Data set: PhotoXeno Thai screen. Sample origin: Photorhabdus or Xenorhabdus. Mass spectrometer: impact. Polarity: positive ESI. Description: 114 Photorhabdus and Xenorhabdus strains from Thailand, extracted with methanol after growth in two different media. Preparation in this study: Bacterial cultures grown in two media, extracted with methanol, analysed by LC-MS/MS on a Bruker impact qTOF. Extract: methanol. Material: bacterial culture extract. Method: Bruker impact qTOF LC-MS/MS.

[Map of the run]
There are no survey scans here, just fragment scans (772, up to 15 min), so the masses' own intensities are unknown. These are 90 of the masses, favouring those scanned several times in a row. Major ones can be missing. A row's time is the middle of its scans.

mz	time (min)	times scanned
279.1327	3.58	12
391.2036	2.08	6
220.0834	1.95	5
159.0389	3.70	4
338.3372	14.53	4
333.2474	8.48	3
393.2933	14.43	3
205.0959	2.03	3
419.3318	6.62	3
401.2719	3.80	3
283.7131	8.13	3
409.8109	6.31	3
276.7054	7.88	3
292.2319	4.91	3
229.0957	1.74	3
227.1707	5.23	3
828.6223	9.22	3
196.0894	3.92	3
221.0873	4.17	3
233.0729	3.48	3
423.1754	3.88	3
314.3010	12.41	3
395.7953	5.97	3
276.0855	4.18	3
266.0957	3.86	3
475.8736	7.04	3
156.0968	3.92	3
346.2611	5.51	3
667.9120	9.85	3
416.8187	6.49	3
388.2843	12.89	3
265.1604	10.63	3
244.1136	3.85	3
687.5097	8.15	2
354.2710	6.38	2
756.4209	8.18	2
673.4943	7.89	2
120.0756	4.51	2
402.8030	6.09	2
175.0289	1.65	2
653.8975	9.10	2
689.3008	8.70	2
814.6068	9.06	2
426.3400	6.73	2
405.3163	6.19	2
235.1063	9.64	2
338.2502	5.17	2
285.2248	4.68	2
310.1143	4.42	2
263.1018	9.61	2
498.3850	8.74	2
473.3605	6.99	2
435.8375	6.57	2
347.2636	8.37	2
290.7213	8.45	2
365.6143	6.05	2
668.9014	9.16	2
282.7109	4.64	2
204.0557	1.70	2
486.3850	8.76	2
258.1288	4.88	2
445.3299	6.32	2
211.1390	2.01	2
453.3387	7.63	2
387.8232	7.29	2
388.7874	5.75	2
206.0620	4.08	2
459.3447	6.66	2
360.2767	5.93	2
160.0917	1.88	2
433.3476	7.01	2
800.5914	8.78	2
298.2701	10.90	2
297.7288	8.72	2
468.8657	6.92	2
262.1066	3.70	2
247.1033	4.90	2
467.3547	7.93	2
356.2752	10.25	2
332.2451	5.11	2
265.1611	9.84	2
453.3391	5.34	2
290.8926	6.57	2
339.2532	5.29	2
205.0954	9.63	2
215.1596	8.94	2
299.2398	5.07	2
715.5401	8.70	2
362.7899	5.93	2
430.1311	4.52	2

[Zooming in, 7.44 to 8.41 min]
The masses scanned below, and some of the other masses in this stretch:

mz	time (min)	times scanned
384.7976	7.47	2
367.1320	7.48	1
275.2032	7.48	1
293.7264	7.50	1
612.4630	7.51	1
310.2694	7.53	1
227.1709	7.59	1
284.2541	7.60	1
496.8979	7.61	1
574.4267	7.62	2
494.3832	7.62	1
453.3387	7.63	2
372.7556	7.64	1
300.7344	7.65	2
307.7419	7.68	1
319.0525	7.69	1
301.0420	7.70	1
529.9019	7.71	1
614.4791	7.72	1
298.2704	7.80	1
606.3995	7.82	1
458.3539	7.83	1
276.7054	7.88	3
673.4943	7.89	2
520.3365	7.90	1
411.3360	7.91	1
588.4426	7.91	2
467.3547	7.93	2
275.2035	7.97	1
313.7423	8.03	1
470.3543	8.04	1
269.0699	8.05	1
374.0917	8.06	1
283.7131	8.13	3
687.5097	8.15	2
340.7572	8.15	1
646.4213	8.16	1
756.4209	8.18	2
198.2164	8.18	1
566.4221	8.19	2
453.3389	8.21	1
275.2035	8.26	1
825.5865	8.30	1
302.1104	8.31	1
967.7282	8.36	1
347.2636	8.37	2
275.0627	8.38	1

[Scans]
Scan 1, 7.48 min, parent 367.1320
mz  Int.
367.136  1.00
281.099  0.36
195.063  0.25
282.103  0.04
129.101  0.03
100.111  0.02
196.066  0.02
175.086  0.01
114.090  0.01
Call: Best ion formula, uncertain: C16H24NaO8+. (p = 0.80)

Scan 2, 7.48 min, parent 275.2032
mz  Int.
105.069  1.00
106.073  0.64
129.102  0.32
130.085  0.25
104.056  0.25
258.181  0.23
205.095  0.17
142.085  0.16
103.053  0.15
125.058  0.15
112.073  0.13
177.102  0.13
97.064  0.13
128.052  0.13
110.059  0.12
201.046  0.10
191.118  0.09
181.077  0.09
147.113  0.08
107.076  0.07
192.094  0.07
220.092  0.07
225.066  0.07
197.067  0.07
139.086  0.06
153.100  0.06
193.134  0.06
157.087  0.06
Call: Formula: undetermined. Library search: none.

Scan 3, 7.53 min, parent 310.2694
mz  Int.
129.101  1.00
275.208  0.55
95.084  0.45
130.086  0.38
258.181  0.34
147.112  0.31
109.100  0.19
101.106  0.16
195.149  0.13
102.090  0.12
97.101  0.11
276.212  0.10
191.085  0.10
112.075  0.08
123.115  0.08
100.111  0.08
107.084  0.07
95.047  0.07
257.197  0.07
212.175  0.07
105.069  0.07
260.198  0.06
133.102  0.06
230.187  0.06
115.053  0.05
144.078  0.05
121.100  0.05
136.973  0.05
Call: Small ions: 101.106 C5H13N2+, 100.111 C6H14N+, 97.101 C7H13+. Formula: undetermined. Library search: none.

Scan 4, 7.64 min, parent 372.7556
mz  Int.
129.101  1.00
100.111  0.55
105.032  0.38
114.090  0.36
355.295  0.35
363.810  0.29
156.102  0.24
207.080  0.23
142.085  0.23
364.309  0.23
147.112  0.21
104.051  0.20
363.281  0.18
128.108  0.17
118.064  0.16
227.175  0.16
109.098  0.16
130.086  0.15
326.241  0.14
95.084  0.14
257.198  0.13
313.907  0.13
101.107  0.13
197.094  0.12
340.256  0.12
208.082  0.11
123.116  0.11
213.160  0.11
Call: Small ions: 128.108 C7H14NO+, 101.107 C5H13N2+, 100.111 C6H14N+. Formula: undetermined. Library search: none.

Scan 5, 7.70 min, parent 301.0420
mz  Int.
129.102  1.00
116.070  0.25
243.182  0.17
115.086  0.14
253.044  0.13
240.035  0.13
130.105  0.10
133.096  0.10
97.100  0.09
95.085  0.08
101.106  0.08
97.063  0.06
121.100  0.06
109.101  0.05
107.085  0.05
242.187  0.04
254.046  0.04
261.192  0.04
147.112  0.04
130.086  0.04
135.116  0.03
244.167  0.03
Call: Small ions: 116.070 C5H10NO2+, 115.086 C5H11N2O+, 97.100 C7H13+. Ranked ion formulas (unconfirmed): C7H14N2O9P+ 0.20. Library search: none.

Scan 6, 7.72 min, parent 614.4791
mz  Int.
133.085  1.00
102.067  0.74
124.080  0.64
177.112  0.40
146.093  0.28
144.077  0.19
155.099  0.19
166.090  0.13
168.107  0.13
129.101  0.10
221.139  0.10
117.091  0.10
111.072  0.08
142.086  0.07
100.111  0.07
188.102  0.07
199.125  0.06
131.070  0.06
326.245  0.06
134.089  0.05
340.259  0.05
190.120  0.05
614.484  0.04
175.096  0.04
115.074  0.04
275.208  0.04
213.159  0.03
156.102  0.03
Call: Best ion formula, uncertain: C31H68NO10+. (p = 0.51).
Annotated peaks:
117.091 C6H13O2+
131.070 C6H11O3+
133.085 C6H13O3+
177.112 C8H17O4+
190.120 C12H16NO+
221.139 C10H21O5+
326.245 C22H32NO+
614.484 precursor

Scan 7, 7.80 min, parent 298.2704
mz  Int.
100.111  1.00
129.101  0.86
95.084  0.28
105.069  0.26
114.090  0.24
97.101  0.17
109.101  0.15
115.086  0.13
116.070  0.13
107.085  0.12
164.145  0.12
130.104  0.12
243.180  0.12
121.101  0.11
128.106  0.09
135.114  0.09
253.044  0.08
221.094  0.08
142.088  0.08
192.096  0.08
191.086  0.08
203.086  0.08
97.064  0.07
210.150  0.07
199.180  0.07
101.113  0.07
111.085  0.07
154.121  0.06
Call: Best ion formula, uncertain: C18H36NO2+. (p = 0.63).
Annotated peaks:
95.084 C7H11+
97.064 C6H9O+
97.101 C7H13+
100.111 C6H14N+
105.069 C8H9+
107.085 C8H11+
109.101 C8H13+
114.090 C6H12NO+
116.070 C5H10NO2+
121.101 C9H13+
128.106 C7H14NO+
135.114 C10H15+
154.121 C9H16NO+

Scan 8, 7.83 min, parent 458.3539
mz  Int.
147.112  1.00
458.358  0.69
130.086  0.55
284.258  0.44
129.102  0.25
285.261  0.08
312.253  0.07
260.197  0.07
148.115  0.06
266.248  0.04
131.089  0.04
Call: Likely formula C24H47N3O5 ([M+H]+, ion C24H48N3O5+). (p = 0.97).
Annotated peaks:
130.086 C6H12NO2+
147.112 C6H15N2O2+
260.197 C12H26N3O3+
266.248 C17H32NO+
284.258 C17H34NO2+
312.253 C18H34NO3+
458.358 precursor
Candidates for C24H47N3O5 [M+H]+, with the chance of each:
CCCCCCCCCC(O)CC(=O)NC(C(=O)NC(CCCCN)C(=O)O)C(C)CC (in silico) (0.09)
CCCCCCCCCC(O)CC(=O)NC(CC(C)C)C(=O)NC(CCCCN)C(=O)O (in silico) (0.06)
other (0.85)

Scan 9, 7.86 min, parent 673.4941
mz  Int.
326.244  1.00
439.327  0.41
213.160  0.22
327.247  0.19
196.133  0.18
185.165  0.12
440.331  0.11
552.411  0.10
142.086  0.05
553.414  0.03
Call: Likely formula C37H64N6O5 ([M+H]+, ion C37H65N6O5+). (p = 0.98). Class: Carboxylic acids and derivatives.
Annotated peaks:
142.086 C7H12NO2+
185.165 C10H21N2O+
196.133 C11H18NO2+
213.160 C11H21N2O2+
Candidates for C37H64N6O5 [M+H]+, with the chance of each:
CNC(C(=O)NC(C(=O)N(C)C(C(=O)N(C)C(C(=O)N(C)C(C(=O)NCCc1ccccc1)C(C)C)C(C)C)C(C)C)C(C)C)C(C)C (0.50)
other (0.50)

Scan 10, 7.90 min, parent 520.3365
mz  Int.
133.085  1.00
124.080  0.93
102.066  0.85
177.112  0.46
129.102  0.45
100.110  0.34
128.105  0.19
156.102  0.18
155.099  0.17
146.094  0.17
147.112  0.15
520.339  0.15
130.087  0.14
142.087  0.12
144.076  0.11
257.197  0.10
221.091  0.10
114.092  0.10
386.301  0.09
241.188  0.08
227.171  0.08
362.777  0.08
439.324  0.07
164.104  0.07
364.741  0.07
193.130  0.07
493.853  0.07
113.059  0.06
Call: Likely formula C25H49N3O6S ([M+H]+, ion C25H50N3O6S+). This scan alone may not settle the call. (p = 0.86).
Annotated peaks:
100.110 C6H14N+
102.066 C3H8N3O+
113.059 C6H9O2+
114.092 C6H12NO+
128.105 C7H14NO+
130.087 C6H12NO2+
142.087 C7H12NO2+
144.076 C5H10N3O2+
146.094 C10H12N+
147.112 C6H15N2O2+
156.102 C8H14NO2+
221.091 C11H13N2O3+
241.188 C13H25N2O2+
386.301 C20H40N3O4+
520.339 precursor

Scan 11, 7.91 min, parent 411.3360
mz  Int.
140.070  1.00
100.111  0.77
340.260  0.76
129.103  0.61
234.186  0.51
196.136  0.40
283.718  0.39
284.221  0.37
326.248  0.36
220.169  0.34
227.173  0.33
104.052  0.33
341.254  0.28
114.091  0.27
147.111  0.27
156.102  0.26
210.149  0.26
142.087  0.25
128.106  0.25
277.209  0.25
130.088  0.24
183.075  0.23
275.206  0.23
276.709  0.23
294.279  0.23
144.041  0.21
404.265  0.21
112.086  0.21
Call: Small ions: 142.087 C7H12NO2+, 100.111 C6H14N+. Formula: undetermined. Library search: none.

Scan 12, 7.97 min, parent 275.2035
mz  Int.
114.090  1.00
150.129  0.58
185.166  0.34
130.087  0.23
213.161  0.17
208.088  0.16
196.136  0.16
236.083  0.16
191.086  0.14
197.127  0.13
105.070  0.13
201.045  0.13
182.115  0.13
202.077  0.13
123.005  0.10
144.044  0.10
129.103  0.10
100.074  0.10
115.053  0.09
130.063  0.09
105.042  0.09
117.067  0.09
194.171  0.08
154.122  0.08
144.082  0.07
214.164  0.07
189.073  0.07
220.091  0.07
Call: Formula: undetermined. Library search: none.

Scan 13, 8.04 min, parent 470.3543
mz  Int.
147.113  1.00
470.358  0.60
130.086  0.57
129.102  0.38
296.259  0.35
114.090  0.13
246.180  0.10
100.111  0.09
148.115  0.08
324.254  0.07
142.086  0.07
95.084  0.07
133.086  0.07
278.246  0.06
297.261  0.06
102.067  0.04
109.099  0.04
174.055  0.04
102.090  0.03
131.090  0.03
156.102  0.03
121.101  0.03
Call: Best ion formula, uncertain: C25H48N3O5+. (p = 0.54).
Annotated peaks:
95.084 C7H11+
100.111 C6H14N+
109.099 C8H13+
114.090 C6H12NO+
130.086 C6H12NO2+
142.086 C7H12NO2+
147.113 C6H15N2O2+
246.180 C11H24N3O3+
278.246 C18H32NO+
296.259 C18H34NO2+
470.358 precursor

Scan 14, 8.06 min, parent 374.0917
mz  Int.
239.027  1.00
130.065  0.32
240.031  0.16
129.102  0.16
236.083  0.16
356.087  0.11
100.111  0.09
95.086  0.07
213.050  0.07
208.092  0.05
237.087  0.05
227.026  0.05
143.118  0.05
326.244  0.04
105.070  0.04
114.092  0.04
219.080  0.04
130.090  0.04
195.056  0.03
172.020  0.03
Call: Best ion formula, uncertain: C21H16N3O2S+. (p = 0.66).
Annotated peaks:
130.065 C9H8N+
227.026 C12H7N2OS+
239.027 C13H7N2OS+
356.087 C21H14N3OS+

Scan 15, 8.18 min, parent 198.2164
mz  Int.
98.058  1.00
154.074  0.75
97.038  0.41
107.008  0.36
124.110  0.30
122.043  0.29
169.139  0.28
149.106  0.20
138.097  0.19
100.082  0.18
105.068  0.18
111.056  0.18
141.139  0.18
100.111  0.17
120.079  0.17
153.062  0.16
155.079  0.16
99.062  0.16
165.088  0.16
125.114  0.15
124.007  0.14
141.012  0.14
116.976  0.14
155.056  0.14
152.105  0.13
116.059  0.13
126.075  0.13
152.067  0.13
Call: Formula: undetermined. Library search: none.

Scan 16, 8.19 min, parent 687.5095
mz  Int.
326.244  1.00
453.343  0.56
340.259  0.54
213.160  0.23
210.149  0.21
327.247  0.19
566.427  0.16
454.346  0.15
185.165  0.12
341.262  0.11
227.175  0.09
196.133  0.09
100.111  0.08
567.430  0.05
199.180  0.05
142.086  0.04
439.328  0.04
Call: Likely formula C38H66N6O5 ([M+H]+, ion C38H67N6O5+). (p = 0.96). Class: Carboxylic acids and derivatives.
Annotated peaks:
100.111 C6H14N+
142.086 C7H12NO2+
185.165 C10H21N2O+
196.133 C11H18NO2+
199.180 C11H23N2O+
210.149 C12H20NO2+
213.160 C11H21N2O2+
227.175 C12H23N2O2+
Candidates for C38H66N6O5 [M+H]+, with the chance of each:
CNC(C(=O)NC(C(=O)N(C)C(C(=O)N(C)C(C(=O)N(C)C(CC(C)C)C(=O)NCCc1ccccc1)C(C)C)C(C)C)C(C)C)C(C)C (in silico) (0.08)
CNC(CC(C)C)C(=O)N(C)C(C(=O)NC(C(=O)N(C)C(C(=O)N(C)C(C(=O)NCCc1ccccc1)C(C)C)C(C)C)C(C)C)C(C)C (0.05)
CNC(CC(C)C)C(=O)NC(C(=O)N(C)C(C(=O)N(C)C(C(=O)N(C)C(C(=O)NCCc1ccccc1)C(C)C)C(C)C)C(C)C)C(C)C (0.05)
other (0.82)

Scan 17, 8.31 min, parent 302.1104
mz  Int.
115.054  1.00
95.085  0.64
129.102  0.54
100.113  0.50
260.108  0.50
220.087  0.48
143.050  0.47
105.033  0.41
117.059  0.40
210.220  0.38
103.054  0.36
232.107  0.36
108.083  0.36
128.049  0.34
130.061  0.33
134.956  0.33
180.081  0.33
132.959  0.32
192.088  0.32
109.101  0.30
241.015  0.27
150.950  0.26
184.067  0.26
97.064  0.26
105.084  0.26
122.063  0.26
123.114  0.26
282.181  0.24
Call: Small ions: 109.101 C8H13+, 100.113 C6H14N+. Ranked ion formulas (unconfirmed): C15H16N3O4+ 0.28. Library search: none.

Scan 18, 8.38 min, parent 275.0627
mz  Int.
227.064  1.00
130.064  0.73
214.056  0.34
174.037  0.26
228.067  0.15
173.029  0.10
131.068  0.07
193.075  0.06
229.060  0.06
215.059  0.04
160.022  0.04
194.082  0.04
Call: Ranked ion formulas (unconfirmed): C17H11N2S+ 0.74. If right, neutral C17H10N2S, [M+H]+. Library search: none.

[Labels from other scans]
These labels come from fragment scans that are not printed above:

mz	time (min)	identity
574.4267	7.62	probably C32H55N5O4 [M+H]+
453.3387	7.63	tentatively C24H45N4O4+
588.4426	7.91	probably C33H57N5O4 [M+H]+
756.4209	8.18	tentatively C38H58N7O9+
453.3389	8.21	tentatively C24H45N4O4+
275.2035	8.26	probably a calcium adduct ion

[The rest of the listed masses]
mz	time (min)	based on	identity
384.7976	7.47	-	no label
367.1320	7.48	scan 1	tentatively C16H24NaO8+
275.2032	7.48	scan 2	no label
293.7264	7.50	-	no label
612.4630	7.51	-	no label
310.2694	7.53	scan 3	no label
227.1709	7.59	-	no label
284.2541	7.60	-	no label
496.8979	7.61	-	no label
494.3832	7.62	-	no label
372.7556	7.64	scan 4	no label
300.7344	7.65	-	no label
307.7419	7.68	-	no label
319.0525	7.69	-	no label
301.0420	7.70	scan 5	no label
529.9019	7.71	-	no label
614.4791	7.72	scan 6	tentatively C31H68NO10+
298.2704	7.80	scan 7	tentatively C18H36NO2+
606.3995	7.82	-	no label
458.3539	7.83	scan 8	probably C24H47N3O5 [M+H]+
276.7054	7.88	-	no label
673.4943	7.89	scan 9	probably C37H64N6O5 [M+H]+
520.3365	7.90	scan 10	probably C25H49N3O6S [M+H]+
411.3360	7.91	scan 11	no label
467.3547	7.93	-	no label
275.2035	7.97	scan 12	no label
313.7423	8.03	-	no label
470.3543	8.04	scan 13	tentatively C25H48N3O5+
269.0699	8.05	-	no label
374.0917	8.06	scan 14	tentatively C21H16N3O2S+
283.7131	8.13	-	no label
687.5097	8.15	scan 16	probably C38H66N6O5 [M+H]+
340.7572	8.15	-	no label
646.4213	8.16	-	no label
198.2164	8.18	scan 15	no label
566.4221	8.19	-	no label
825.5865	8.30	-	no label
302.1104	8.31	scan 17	no label
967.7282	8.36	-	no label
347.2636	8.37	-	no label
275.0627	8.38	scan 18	no label